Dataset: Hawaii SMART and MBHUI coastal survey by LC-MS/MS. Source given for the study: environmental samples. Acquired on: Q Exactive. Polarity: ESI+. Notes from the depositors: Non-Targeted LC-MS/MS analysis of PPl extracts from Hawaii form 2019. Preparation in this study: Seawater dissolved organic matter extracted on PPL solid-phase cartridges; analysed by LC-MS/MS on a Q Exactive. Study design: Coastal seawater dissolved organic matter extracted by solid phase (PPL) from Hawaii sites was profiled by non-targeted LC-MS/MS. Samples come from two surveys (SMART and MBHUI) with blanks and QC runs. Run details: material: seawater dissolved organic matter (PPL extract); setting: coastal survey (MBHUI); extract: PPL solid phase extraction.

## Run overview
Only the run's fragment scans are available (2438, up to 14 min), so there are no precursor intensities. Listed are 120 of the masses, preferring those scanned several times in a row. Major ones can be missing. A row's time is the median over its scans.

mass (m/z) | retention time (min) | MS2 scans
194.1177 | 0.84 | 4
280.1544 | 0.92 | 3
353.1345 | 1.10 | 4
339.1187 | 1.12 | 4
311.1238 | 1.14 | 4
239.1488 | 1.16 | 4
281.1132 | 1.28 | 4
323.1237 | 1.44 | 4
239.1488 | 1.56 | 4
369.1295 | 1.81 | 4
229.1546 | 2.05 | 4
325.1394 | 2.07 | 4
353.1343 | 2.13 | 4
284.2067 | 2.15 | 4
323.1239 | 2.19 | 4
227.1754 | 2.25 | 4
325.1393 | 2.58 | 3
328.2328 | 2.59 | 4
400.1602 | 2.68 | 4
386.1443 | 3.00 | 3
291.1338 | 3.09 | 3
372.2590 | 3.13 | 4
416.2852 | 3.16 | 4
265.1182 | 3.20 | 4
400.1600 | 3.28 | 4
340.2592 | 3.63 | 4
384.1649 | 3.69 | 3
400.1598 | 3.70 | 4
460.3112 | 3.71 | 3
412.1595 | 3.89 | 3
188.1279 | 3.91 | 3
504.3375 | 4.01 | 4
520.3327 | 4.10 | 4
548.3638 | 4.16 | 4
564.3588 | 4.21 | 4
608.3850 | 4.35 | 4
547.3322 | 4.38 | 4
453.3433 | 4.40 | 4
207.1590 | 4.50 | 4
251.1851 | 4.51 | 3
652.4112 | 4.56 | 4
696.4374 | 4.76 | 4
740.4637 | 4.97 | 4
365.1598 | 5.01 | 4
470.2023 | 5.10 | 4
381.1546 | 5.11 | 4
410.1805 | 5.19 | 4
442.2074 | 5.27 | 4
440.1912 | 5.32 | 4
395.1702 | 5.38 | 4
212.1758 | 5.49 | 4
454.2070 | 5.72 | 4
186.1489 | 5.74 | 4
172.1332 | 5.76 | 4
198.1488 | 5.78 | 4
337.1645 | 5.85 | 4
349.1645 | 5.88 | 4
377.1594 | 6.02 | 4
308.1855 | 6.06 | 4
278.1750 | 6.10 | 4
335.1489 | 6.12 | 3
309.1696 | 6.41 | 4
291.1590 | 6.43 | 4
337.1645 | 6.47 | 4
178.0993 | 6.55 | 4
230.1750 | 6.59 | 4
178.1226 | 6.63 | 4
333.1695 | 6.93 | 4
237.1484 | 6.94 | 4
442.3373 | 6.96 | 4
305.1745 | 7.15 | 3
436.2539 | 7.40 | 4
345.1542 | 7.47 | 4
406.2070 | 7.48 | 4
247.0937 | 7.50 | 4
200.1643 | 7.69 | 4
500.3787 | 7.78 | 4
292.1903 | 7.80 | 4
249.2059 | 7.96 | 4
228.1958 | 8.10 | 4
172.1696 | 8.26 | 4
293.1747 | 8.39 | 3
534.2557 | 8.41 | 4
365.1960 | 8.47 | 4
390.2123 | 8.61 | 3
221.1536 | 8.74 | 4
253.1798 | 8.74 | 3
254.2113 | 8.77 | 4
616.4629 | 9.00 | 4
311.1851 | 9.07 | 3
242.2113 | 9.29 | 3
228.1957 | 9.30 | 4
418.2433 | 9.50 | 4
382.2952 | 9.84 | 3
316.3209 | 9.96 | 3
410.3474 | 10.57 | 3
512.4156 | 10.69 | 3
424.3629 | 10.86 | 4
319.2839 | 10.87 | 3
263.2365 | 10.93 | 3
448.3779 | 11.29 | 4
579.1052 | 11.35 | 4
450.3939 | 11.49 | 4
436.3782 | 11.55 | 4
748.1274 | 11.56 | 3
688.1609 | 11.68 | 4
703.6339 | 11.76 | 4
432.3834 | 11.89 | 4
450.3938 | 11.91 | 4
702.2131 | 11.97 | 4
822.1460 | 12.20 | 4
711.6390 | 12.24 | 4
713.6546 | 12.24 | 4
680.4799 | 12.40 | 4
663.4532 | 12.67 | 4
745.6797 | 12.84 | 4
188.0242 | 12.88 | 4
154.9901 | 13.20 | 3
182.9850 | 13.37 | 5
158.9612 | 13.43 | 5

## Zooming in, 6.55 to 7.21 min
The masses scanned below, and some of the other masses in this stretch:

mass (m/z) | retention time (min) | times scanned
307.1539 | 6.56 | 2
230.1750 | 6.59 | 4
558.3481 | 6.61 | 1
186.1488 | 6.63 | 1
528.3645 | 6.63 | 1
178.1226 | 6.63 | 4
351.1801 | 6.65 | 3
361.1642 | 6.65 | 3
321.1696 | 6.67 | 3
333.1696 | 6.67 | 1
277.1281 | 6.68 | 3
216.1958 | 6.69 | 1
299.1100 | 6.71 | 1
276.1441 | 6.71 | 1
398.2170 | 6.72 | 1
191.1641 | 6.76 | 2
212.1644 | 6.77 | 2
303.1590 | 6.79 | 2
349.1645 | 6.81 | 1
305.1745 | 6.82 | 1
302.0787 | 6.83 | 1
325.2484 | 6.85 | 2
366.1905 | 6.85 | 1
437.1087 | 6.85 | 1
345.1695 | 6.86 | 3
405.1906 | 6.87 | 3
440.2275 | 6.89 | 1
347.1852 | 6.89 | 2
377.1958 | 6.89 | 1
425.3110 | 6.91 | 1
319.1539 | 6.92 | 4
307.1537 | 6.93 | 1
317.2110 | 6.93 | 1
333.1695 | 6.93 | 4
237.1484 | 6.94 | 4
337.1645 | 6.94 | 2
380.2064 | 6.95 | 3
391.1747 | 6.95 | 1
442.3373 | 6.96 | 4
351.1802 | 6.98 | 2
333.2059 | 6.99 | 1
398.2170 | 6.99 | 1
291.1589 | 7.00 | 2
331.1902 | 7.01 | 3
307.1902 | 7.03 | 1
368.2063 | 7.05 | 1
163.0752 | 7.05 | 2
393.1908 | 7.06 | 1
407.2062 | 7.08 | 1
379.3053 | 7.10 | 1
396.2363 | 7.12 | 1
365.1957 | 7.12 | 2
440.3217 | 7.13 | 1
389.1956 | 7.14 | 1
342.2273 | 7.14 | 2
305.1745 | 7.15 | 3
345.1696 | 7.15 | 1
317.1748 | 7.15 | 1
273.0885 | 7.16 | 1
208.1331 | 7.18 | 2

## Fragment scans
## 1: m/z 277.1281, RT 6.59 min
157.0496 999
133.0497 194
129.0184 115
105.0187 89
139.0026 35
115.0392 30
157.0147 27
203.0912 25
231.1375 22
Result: Level 2: Triethyl citrate | C12H20O7 | [M+H]+ | CCOC(=O)CC(O)(CC(=O)OCC)C(=O)OCC.
Annotated peaks: m/z 105.0187 C3H5O4+; m/z 115.0392 C5H7O3+; m/z 129.0184 C5H5O4+; m/z 133.0497 C5H9O4+; m/z 157.0496 C7H9O4+; m/z 203.0912 C9H15O5+

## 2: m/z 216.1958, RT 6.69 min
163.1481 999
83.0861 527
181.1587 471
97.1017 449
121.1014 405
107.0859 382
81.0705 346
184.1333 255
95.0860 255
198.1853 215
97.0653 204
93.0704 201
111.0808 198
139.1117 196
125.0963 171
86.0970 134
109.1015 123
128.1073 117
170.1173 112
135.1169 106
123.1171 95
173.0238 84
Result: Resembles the [M+H]+ spectrum of 3-hydroxylauric acid (CCCCCCCCCC(O)CC(=O)O, m/z 217.1798); the precursor differs by +HN -O. Ion C12H26NO2+, neutral C12H25NO2. Suggests O replaced by NH (such as acid to amide). The link is tentative.
Annotated peaks: m/z 81.0705 C6H9+; m/z 83.0861 C6H11+; m/z 93.0704 C7H9+; m/z 95.0860 C7H11+; m/z 97.0653 C6H9O+; m/z 97.1017 C7H13+; m/z 107.0859 C8H11+; m/z 109.1015 C8H13+; m/z 111.0808 C7H11O+; m/z 121.1014 C9H13+; m/z 123.1171 C9H15+; m/z 128.1073 C7H14NO+; m/z 135.1169 C10H15+; m/z 139.1117 C9H15O+; m/z 163.1481 C12H19+; m/z 181.1587 C12H21O+; m/z 198.1853 C12H24NO+

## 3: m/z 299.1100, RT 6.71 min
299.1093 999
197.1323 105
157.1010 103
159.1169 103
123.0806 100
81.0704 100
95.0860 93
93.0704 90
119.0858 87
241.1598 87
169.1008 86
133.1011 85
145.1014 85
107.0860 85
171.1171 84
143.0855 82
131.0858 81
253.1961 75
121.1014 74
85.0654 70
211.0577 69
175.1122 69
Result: Elutes with scan 1, and the two masses fit one molecule, C12H20O7, as [M+H]+ there and [M+Na]+ here. So this ion is probably C12H20NaO7+.
Annotated peaks: m/z 81.0704 C6H9+; m/z 85.0654 C5H9O+; m/z 93.0704 C7H9+; m/z 95.0860 C7H11+; m/z 107.0860 C8H11+; m/z 119.0858 C9H11+; m/z 121.1014 C9H13+; m/z 123.0806 C8H11O+; m/z 131.0858 C10H11+; m/z 133.1011 C10H13+; m/z 143.0855 C11H11+; m/z 145.1014 C11H13+; m/z 157.1010 C12H13+; m/z 211.0577 C8H12NaO5+; m/z 299.1093 C12H20NaO7+ (precursor)

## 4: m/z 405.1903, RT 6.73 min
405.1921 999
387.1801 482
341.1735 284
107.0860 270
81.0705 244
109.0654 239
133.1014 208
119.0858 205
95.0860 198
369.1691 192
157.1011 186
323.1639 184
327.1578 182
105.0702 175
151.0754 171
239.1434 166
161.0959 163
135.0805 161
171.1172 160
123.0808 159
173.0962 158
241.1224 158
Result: Likely formula C22H28O7 ([M+H]+, ion C22H29O7+). (p = 0.86).
Annotated peaks: m/z 81.0705 C6H9+; m/z 95.0860 C7H11+; m/z 105.0702 C8H9+; m/z 107.0860 C8H11+; m/z 109.0654 C7H9O+; m/z 119.0858 C9H11+; m/z 123.0808 C8H11O+; m/z 133.1014 C10H13+; m/z 135.0805 C9H11O+; m/z 151.0754 C9H11O2+; m/z 157.1011 C12H13+; m/z 161.0959 C11H13O+; m/z 171.1172 C13H15+; m/z 173.0962 C12H13O+; m/z 239.1434 C17H19O+; m/z 241.1224 C16H17O2+; m/z 323.1639 C21H23O3+; m/z 369.1691 C22H25O5+; m/z 387.1801 C22H27O6+; m/z 405.1921 C22H29O7+ (precursor)

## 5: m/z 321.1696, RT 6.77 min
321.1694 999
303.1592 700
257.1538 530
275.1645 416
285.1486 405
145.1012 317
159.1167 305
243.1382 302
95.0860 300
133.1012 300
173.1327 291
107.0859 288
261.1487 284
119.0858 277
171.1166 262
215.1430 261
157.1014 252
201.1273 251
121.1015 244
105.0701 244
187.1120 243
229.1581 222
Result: Ion formula C18H25O5+; adduct and structure open. (p = 1.00).
Annotated peaks: m/z 95.0860 C7H11+; m/z 105.0701 C8H9+; m/z 107.0859 C8H11+; m/z 119.0858 C9H11+; m/z 121.1015 C9H13+; m/z 133.1012 C10H13+; m/z 145.1012 C11H13+; m/z 157.1014 C12H13+; m/z 159.1167 C12H15+; m/z 171.1166 C13H15+; m/z 173.1327 C13H17+; m/z 187.1120 C13H15O+; m/z 201.1273 C14H17O+; m/z 215.1430 C15H19O+; m/z 243.1382 C16H19O2+; m/z 257.1538 C17H21O2+; m/z 261.1487 C16H21O3+; m/z 275.1645 C17H23O3+; m/z 285.1486 C18H21O3+; m/z 303.1592 C18H23O4+; m/z 321.1694 C18H25O5+ (precursor)

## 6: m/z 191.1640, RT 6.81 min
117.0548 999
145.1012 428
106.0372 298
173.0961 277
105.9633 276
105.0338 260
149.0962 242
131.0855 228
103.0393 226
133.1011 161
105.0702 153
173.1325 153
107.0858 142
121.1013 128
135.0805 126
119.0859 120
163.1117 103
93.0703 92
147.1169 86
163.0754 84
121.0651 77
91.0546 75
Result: Best ion formula, uncertain: C10H23O3+. The call may need more than this one scan. Much of the strong signal is not assigned to this ion.

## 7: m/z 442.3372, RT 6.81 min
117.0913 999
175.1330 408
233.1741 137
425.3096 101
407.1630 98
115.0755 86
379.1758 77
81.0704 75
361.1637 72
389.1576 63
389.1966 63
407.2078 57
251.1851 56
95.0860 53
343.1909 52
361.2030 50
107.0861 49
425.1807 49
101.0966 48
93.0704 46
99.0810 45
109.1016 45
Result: Tentatively PPG (7), CC(O)COC(C)COC(C)COC(C)COC(C)COC(C)COC(C)CO (C21H44O8, [M+NH4]+). (p = 0.70).
Chance of each structure for C21H44O8 [M+NH4]+: PPG (7), CC(O)COC(C)COC(C)COC(C)COC(C)COC(C)COC(C)CO: 0.70; CC(O)COCC(C)OCC(C)OCC(C)OCC(C)OCC(C)OCC(C)O: 0.04; none of these: 0.26
Annotated peaks: m/z 81.0704 C6H9+; m/z 93.0704 C7H9+; m/z 95.0860 C7H11+; m/z 99.0810 C6H11O+; m/z 101.0966 C6H13O+; m/z 107.0861 C8H11+; m/z 109.1016 C8H13+; m/z 115.0755 C6H11O2+; m/z 117.0913 C6H13O2+; m/z 175.1330 C9H19O3+; m/z 251.1851 C12H27O5+

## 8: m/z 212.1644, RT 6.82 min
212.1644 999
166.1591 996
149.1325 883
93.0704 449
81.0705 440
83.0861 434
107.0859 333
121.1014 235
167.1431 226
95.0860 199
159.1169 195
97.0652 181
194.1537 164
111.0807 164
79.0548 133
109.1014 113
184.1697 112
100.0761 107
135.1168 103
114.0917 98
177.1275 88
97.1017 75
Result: Ion formula C12H22NO2+; adduct and structure open. (p = 1.00).
Annotated peaks: m/z 79.0548 C6H7+; m/z 81.0705 C6H9+; m/z 83.0861 C6H11+; m/z 93.0704 C7H9+; m/z 95.0860 C7H11+; m/z 97.0652 C6H9O+; m/z 97.1017 C7H13+; m/z 100.0761 C5H10NO+; m/z 107.0859 C8H11+; m/z 109.1014 C8H13+; m/z 111.0807 C7H11O+; m/z 114.0917 C6H12NO+; m/z 121.1014 C9H13+; m/z 135.1168 C10H15+; m/z 149.1325 C11H17+; m/z 159.1169 C12H15+; m/z 166.1591 C11H20N+; m/z 167.1431 C11H19O+; m/z 177.1275 C12H17O+; m/z 184.1697 C11H22NO+; m/z 194.1537 C12H20NO+; m/z 212.1644 C12H22NO2+ (precursor)

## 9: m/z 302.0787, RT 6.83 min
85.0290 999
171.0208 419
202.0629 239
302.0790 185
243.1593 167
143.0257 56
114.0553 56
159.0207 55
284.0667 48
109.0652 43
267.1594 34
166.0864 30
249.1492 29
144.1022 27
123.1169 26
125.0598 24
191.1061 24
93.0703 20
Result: Best ion formula, uncertain: C13H17ClNO5+. (p = 0.52).
Annotated peaks: m/z 85.0290 C4H5O2+; m/z 109.0652 C7H9O+; m/z 114.0553 C5H8NO2+; m/z 143.0257 C7H8ClO+; m/z 159.0207 C7H8ClO2+; m/z 171.0208 C8H8ClO2+; m/z 202.0629 C9H13ClNO2+; m/z 302.0790 C13H17ClNO5+ (precursor)

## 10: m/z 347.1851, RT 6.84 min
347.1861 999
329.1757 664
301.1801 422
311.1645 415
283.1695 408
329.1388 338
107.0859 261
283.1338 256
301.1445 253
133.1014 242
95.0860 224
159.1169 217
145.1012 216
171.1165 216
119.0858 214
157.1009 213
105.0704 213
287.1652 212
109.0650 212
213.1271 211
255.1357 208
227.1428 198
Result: Ion formula C20H27O5+; adduct and structure open. (p = 1.00).
Annotated peaks: m/z 95.0860 C7H11+; m/z 105.0704 C8H9+; m/z 107.0859 C8H11+; m/z 109.0650 C7H9O+; m/z 119.0858 C9H11+; m/z 133.1014 C10H13+; m/z 145.1012 C11H13+; m/z 157.1009 C12H13+; m/z 159.1169 C12H15+; m/z 171.1165 C13H15+; m/z 213.1271 C15H17O+; m/z 227.1428 C16H19O+; m/z 283.1338 C18H19O3+; m/z 283.1695 C19H23O2+; m/z 287.1652 C18H23O3+; m/z 301.1445 C18H21O4+; m/z 301.1801 C19H25O3+; m/z 311.1645 C20H23O3+; m/z 329.1757 C20H25O4+; m/z 347.1861 C20H27O5+ (precursor)

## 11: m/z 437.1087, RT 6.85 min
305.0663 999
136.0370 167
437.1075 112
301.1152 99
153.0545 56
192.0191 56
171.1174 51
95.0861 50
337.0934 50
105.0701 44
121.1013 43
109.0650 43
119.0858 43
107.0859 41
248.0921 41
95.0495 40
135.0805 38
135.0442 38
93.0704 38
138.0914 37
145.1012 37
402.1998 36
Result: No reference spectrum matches. Formula candidates: C21H17N4O7+, score 0.39. Mass differences fit C5H8O4 to 305.0663. Fragments with one fitting formula: 171.1174 C13H15+, 153.0545 C8H9O3+, 95.0861 C7H11+.

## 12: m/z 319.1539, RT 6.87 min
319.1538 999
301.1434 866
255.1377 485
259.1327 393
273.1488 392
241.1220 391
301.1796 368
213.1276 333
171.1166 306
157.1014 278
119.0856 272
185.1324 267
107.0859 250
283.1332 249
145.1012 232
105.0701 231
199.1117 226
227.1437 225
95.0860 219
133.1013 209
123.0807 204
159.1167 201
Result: Ion formula C18H23O5+; adduct and structure open. (p = 1.00).
Annotated peaks: m/z 95.0860 C7H11+; m/z 105.0701 C8H9+; m/z 107.0859 C8H11+; m/z 119.0856 C9H11+; m/z 123.0807 C8H11O+; m/z 133.1013 C10H13+; m/z 145.1012 C11H13+; m/z 157.1014 C12H13+; m/z 159.1167 C12H15+; m/z 171.1166 C13H15+; m/z 185.1324 C14H17+; m/z 199.1117 C14H15O+; m/z 213.1276 C15H17O+; m/z 227.1437 C16H19O+; m/z 241.1220 C16H17O2+; m/z 255.1377 C17H19O2+; m/z 259.1327 C16H19O3+; m/z 273.1488 C17H21O3+; m/z 283.1332 C18H19O3+; m/z 301.1434 C18H21O4+; m/z 319.1538 C18H23O5+ (precursor)

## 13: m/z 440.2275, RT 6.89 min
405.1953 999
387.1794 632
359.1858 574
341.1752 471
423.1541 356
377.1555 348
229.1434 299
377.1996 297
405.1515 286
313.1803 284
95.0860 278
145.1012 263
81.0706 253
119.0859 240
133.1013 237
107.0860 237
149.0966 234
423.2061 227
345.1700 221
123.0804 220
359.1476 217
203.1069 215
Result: Likely formula C22H30O8 ([M+NH4]+, ion C22H34NO8+). (p = 0.95).
Annotated peaks: m/z 81.0706 C6H9+; m/z 95.0860 C7H11+; m/z 107.0860 C8H11+; m/z 119.0859 C9H11+; m/z 123.0804 C8H11O+; m/z 133.1013 C10H13+; m/z 145.1012 C11H13+; m/z 149.0966 C10H13O+; m/z 203.1069 C13H15O2+; m/z 229.1434 C12H21O4+; m/z 313.1803 C20H25O3+; m/z 341.1752 C21H25O4+; m/z 345.1700 C20H25O5+; m/z 359.1858 C21H27O5+

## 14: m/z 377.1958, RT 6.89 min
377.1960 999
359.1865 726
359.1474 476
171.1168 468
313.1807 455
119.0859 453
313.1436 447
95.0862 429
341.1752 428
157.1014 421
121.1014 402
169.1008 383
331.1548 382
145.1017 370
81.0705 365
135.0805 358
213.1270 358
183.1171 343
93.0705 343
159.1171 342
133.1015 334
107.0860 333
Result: Likely formula C21H28O6 ([M+H]+, ion C21H29O6+). (p = 0.84).
Annotated peaks: m/z 81.0705 C6H9+; m/z 93.0705 C7H9+; m/z 95.0862 C7H11+; m/z 107.0860 C8H11+; m/z 119.0859 C9H11+; m/z 121.1014 C9H13+; m/z 133.1015 C10H13+; m/z 135.0805 C9H11O+; m/z 145.1017 C11H13+; m/z 157.1014 C12H13+; m/z 159.1171 C12H15+; m/z 169.1008 C13H13+; m/z 171.1168 C13H15+; m/z 183.1171 C14H15+; m/z 213.1270 C15H17O+; m/z 313.1436 C19H21O4+; m/z 313.1807 C20H25O3+; m/z 331.1548 C19H23O5+; m/z 341.1752 C21H25O4+; m/z 359.1865 C21H27O5+; m/z 377.1960 C21H29O6+ (precursor)

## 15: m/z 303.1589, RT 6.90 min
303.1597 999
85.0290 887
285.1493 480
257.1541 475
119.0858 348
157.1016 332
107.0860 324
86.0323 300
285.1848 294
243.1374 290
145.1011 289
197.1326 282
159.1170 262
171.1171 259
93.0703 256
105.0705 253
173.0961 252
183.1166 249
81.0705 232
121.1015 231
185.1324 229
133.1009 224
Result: Ion formula C18H23O4+; adduct and structure open. (p = 1.00).
Annotated peaks: m/z 81.0705 C6H9+; m/z 85.0290 C4H5O2+; m/z 93.0703 C7H9+; m/z 105.0705 C8H9+; m/z 107.0860 C8H11+; m/z 119.0858 C9H11+; m/z 121.1015 C9H13+; m/z 133.1009 C10H13+; m/z 145.1011 C11H13+; m/z 157.1016 C12H13+; m/z 159.1170 C12H15+; m/z 171.1171 C13H15+; m/z 173.0961 C12H13O+; m/z 183.1166 C14H15+; m/z 185.1324 C14H17+; m/z 197.1326 C15H17+; m/z 257.1541 C17H21O2+; m/z 285.1493 C18H21O3+; m/z 303.1597 C18H23O4+ (precursor)

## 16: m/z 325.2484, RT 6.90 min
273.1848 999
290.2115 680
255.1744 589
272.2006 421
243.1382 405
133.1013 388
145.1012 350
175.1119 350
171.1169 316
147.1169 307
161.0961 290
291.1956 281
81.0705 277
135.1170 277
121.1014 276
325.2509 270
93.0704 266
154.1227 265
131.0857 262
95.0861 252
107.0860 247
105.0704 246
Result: Best ion formula, uncertain: C18H33N2O3+. The call may need more than this one scan. (p = 0.61).
Annotated peaks: m/z 81.0705 C6H9+; m/z 93.0704 C7H9+; m/z 95.0861 C7H11+; m/z 105.0704 C8H9+; m/z 107.0860 C8H11+; m/z 121.1014 C9H13+; m/z 131.0857 C10H11+; m/z 133.1013 C10H13+; m/z 135.1170 C10H15+; m/z 145.1012 C11H13+; m/z 147.1169 C11H15+; m/z 154.1227 C9H16NO+; m/z 161.0961 C11H13O+; m/z 171.1169 C13H15+; m/z 175.1119 C12H15O+; m/z 272.2006 C18H26NO+; m/z 290.2115 C18H28NO2+; m/z 325.2509 C18H33N2O3+ (precursor)

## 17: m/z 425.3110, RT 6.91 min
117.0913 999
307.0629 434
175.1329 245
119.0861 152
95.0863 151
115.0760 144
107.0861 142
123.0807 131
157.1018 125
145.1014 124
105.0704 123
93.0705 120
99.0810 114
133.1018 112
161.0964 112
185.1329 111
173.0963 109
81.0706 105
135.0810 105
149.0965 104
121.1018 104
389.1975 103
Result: Elutes with scan 7, and together they fit one molecule, C21H44O8, as [M+NH4]+ there and [M+H]+ here. [M+H]+ of C21H44O8, probably PPG (7), CC(O)COC(C)COC(C)COC(C)COC(C)COC(C)COC(C)CO. (p = 0.83).
Chance of each structure for C21H44O8 [M+H]+: PPG (7), CC(O)COC(C)COC(C)COC(C)COC(C)COC(C)COC(C)CO: 0.83; none of these: 0.17
Annotated peaks: m/z 81.0706 C6H9+; m/z 93.0705 C7H9+; m/z 95.0863 C7H11+; m/z 99.0810 C6H11O+; m/z 105.0704 C8H9+; m/z 107.0861 C8H11+; m/z 115.0760 C6H11O2+; m/z 117.0913 C6H13O2+; m/z 119.0861 C9H11+; m/z 121.1018 C9H13+; m/z 123.0807 C8H11O+; m/z 133.1018 C10H13+; m/z 135.0810 C9H11O+; m/z 145.1014 C11H13+; m/z 149.0965 C10H13O+; m/z 157.1018 C12H13+; m/z 161.0964 C11H13O+; m/z 173.0963 C12H13O+; m/z 175.1329 C9H19O3+; m/z 185.1329 C14H17+

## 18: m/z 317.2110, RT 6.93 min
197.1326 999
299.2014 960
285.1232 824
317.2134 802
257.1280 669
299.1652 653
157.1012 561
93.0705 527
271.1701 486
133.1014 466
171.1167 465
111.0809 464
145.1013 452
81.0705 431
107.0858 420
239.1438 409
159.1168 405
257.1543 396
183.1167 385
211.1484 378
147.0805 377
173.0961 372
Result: Ion formula C20H29O3+; adduct and structure open. (p = 0.99).
Annotated peaks: m/z 81.0705 C6H9+; m/z 93.0705 C7H9+; m/z 107.0858 C8H11+; m/z 111.0809 C7H11O+; m/z 133.1014 C10H13+; m/z 145.1013 C11H13+; m/z 147.0805 C10H11O+; m/z 157.1012 C12H13+; m/z 159.1168 C12H15+; m/z 171.1167 C13H15+; m/z 173.0961 C12H13O+; m/z 183.1167 C14H15+; m/z 197.1326 C15H17+; m/z 211.1484 C16H19+; m/z 239.1438 C17H19O+; m/z 257.1543 C17H21O2+; m/z 271.1701 C18H23O2+; m/z 299.2014 C20H27O2+; m/z 317.2134 C20H29O3+ (precursor)

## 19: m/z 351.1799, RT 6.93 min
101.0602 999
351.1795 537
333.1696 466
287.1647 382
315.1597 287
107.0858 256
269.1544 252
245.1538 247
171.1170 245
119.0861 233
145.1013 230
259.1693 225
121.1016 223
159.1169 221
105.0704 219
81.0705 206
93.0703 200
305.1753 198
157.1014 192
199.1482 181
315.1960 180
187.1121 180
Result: Likely formula C19H26O6 ([M+H]+, ion C19H27O6+). (p = 0.88).
Annotated peaks: m/z 81.0705 C6H9+; m/z 93.0703 C7H9+; m/z 101.0602 C5H9O2+; m/z 105.0704 C8H9+; m/z 107.0858 C8H11+; m/z 119.0861 C9H11+; m/z 121.1016 C9H13+; m/z 145.1013 C11H13+; m/z 157.1014 C12H13+; m/z 159.1169 C12H15+; m/z 171.1170 C13H15+; m/z 187.1121 C13H15O+; m/z 199.1482 C15H19+; m/z 245.1538 C16H21O2+; m/z 259.1693 C17H23O2+; m/z 269.1544 C18H21O2+; m/z 287.1647 C18H23O3+; m/z 305.1753 C18H25O4+; m/z 315.1597 C19H23O4+; m/z 333.1696 C19H25O5+; m/z 351.1795 C19H27O6+ (precursor)

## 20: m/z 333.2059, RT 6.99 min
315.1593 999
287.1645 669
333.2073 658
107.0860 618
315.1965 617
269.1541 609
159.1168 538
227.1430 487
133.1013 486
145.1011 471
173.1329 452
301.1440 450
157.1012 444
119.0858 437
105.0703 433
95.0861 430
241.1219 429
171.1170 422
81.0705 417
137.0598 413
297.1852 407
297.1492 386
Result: Likely formula C20H28O4 ([M+H]+, ion C20H29O4+). (p = 0.85).
Annotated peaks: m/z 81.0705 C6H9+; m/z 95.0861 C7H11+; m/z 105.0703 C8H9+; m/z 107.0860 C8H11+; m/z 119.0858 C9H11+; m/z 133.1013 C10H13+; m/z 137.0598 C8H9O2+; m/z 145.1011 C11H13+; m/z 157.1012 C12H13+; m/z 159.1168 C12H15+; m/z 171.1170 C13H15+; m/z 173.1329 C13H17+; m/z 227.1430 C16H19O+; m/z 269.1541 C18H21O2+; m/z 287.1645 C18H23O3+; m/z 297.1852 C20H25O2+; m/z 315.1965 C20H27O3+; m/z 333.2073 C20H29O4+ (precursor)

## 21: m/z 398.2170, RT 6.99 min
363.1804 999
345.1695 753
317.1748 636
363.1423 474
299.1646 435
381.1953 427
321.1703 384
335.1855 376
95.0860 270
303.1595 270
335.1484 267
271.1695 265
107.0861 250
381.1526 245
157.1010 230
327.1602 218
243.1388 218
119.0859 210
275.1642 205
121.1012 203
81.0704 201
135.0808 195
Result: Likely formula C20H28O7 ([M+NH4]+, ion C20H32NO7+). (p = 0.95).
Annotated peaks: m/z 81.0704 C6H9+; m/z 95.0860 C7H11+; m/z 107.0861 C8H11+; m/z 119.0859 C9H11+; m/z 121.1012 C9H13+; m/z 135.0808 C9H11O+; m/z 157.1010 C12H13+; m/z 271.1695 C18H23O2+; m/z 275.1642 C17H23O3+; m/z 299.1646 C19H23O3+; m/z 303.1595 C18H23O4+; m/z 317.1748 C19H25O4+; m/z 321.1703 C18H25O5+; m/z 327.1602 C20H23O4+; m/z 335.1855 C19H27O5+; m/z 345.1695 C20H25O5+; m/z 363.1804 C20H27O6+

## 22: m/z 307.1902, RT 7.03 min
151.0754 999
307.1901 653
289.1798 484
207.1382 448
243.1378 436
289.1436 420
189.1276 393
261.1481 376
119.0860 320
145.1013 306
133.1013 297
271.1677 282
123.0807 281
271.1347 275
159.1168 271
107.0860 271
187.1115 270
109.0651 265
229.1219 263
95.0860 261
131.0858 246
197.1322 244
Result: Ion formula C18H27O4+; adduct and structure open. (p = 1.00).
Annotated peaks: m/z 95.0860 C7H11+; m/z 107.0860 C8H11+; m/z 109.0651 C7H9O+; m/z 119.0860 C9H11+; m/z 123.0807 C8H11O+; m/z 131.0858 C10H11+; m/z 133.1013 C10H13+; m/z 145.1013 C11H13+; m/z 151.0754 C9H11O2+; m/z 159.1168 C12H15+; m/z 187.1115 C13H15O+; m/z 189.1276 C13H17O+; m/z 197.1322 C15H17+; m/z 207.1382 C13H19O2+; m/z 229.1219 C15H17O2+; m/z 243.1378 C16H19O2+; m/z 289.1798 C18H25O3+; m/z 307.1901 C18H27O4+ (precursor)

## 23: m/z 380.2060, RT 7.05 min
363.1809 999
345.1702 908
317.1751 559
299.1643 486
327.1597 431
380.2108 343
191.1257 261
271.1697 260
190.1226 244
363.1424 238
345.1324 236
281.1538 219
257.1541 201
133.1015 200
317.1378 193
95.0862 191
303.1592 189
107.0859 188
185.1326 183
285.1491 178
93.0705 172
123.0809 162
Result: Ion formula C20H30NO6+; adduct and structure open. (p = 1.00).
Annotated peaks: m/z 93.0705 C7H9+; m/z 95.0862 C7H11+; m/z 107.0859 C8H11+; m/z 123.0809 C8H11O+; m/z 133.1015 C10H13+; m/z 185.1326 C14H17+; m/z 190.1226 C12H16NO+; m/z 257.1541 C17H21O2+; m/z 271.1697 C18H23O2+; m/z 281.1538 C19H21O2+; m/z 285.1491 C18H21O3+; m/z 299.1643 C19H23O3+; m/z 303.1592 C18H23O4+; m/z 317.1751 C19H25O4+; m/z 327.1597 C20H23O4+; m/z 345.1702 C20H25O5+; m/z 363.1809 C20H27O6+; m/z 380.2108 C20H30NO6+ (precursor)

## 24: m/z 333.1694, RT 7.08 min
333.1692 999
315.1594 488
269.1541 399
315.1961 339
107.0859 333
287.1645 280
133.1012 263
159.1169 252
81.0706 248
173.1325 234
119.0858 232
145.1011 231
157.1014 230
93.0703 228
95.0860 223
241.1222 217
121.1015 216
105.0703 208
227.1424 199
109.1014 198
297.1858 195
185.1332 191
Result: Elutes with scan 19, and the two masses fit one molecule, C19H26O6, as [M+H]+ there and [M+H-H2O]+ here. So this ion is probably C19H25O5+.
Annotated peaks: m/z 81.0706 C6H9+; m/z 93.0703 C7H9+; m/z 95.0860 C7H11+; m/z 105.0703 C8H9+; m/z 107.0859 C8H11+; m/z 109.1014 C8H13+; m/z 119.0858 C9H11+; m/z 121.1015 C9H13+; m/z 133.1012 C10H13+; m/z 145.1011 C11H13+; m/z 157.1014 C12H13+; m/z 159.1169 C12H15+; m/z 173.1325 C13H17+; m/z 185.1332 C14H17+; m/z 241.1222 C16H17O2+; m/z 269.1541 C18H21O2+; m/z 287.1645 C18H23O3+; m/z 315.1594 C19H23O4+; m/z 333.1692 C19H25O5+ (precursor)

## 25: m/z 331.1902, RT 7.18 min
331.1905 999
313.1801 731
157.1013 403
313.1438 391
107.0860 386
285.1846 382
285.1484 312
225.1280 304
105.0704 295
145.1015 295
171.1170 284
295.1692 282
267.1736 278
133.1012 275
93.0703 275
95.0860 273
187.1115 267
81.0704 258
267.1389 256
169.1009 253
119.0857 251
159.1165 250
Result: Ion formula C20H27O4+; adduct and structure open. (p = 1.00).
Annotated peaks: m/z 81.0704 C6H9+; m/z 93.0703 C7H9+; m/z 95.0860 C7H11+; m/z 105.0704 C8H9+; m/z 107.0860 C8H11+; m/z 119.0857 C9H11+; m/z 133.1012 C10H13+; m/z 145.1015 C11H13+; m/z 157.1013 C12H13+; m/z 159.1165 C12H15+; m/z 169.1009 C13H13+; m/z 171.1170 C13H15+; m/z 187.1115 C13H15O+; m/z 225.1280 C16H17O+; m/z 267.1389 C18H19O2+; m/z 285.1484 C18H21O3+; m/z 285.1846 C19H25O2+; m/z 295.1692 C20H23O2+; m/z 313.1801 C20H25O3+; m/z 331.1905 C20H27O4+ (precursor)

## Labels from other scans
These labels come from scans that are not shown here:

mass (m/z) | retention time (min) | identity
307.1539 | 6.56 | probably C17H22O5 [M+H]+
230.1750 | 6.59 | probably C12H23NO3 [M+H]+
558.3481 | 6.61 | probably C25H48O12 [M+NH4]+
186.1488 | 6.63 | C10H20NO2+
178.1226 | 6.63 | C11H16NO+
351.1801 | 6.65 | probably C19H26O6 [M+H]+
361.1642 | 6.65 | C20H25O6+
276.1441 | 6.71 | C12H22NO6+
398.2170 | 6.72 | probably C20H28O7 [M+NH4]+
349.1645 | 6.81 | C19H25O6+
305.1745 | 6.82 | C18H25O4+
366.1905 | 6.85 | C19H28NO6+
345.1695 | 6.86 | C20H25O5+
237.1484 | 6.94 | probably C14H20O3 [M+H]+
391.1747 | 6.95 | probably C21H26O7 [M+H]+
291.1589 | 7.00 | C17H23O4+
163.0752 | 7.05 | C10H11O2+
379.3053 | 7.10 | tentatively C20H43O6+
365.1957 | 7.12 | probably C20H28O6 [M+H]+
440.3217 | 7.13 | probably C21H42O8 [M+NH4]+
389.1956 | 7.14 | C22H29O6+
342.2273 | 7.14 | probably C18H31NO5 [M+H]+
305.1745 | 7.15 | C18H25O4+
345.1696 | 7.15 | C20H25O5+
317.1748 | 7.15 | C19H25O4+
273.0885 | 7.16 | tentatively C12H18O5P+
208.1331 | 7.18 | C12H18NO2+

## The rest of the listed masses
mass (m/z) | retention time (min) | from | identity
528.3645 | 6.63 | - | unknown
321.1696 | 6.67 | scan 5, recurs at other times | C18H25O5+ (perhaps background, or a peak's tail)
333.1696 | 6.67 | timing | probably [M+H-H2O]+ of the molecule that gives 351.1801 (C19H26O6)
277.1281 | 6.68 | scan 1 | putatively Triethyl citrate, C12H20O7 [M+H]+, usually a lab contaminant
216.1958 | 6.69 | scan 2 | probably C12H25NO2 [M+H]+
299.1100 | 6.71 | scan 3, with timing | probably [M+Na]+ of the molecule that gives 277.1281 (putatively Triethyl citrate), usually a lab contaminant
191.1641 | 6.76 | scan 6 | tentatively C10H23O3+ (the spectrum may be mixed)
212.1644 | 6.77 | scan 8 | C12H22NO2+
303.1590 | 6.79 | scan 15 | C18H23O4+
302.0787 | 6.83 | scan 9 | tentatively C13H17ClNO5+
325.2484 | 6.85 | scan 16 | tentatively C18H33N2O3+
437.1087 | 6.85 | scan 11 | unknown
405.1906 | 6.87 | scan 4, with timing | probably [M+H-H2O]+ of the molecule that gives 440.2275 (C22H30O8)
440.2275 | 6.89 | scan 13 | probably C22H30O8 [M+NH4]+
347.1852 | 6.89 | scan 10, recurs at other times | C20H27O5+ (perhaps background, or a peak's tail)
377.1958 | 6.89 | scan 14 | probably C21H28O6 [M+H]+
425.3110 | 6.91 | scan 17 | likely PPG (7), C21H44O8 [M+H]+, usually a lab contaminant
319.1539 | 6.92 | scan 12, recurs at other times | C18H23O5+ (perhaps background, or a peak's tail)
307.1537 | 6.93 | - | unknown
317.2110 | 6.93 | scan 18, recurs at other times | C20H29O3+ (perhaps background, or a peak's tail)
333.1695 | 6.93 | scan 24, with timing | probably [M+H-H2O]+ of the molecule that gives 351.1802 (C19H26O6)
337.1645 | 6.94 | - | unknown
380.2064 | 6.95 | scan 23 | C20H30NO6+
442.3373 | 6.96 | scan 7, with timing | probably [M+NH4]+ of the molecule that gives 425.3110 (likely PPG (7)), usually a lab contaminant
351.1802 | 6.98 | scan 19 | probably C19H26O6 [M+H]+
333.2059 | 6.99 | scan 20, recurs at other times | probably C20H28O4 [M+H]+ (perhaps background, or a peak's tail)
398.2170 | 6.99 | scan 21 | probably C20H28O7 [M+NH4]+
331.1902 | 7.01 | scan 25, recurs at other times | C20H27O4+ (perhaps background, or a peak's tail)
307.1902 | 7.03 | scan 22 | C18H27O4+
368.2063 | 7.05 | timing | probably [M+NH4]+ of the molecule that gives 351.1802 (C19H26O6)
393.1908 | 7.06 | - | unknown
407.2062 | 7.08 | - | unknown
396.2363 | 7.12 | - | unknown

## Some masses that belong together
- At 6.65 min, 2 masses probably come from one molecule, C19H26O6: 351.1801 [M+H]+ and 333.1696 [M+H-H2O]+.
- At 6.68 min, 2 masses probably come from one molecule, putatively Triethyl citrate (C12H20O7), usually a lab contaminant: 277.1281 [M+H]+ and 299.1100 [M+Na]+.
- At 6.89 min, 2 masses probably come from one molecule, C22H30O8: 440.2275 [M+NH4]+ and 405.1906 [M+H-H2O]+.
- At 6.91 min, 2 masses probably come from one molecule, likely PPG (7) (C21H44O8), usually a lab contaminant: 425.3110 [M+H]+ and 442.3373 [M+NH4]+.
- At 6.98 min, 3 masses probably come from one molecule, C19H26O6: 351.1802 [M+H]+, 368.2063 [M+NH4]+ and 333.1695 [M+H-H2O]+.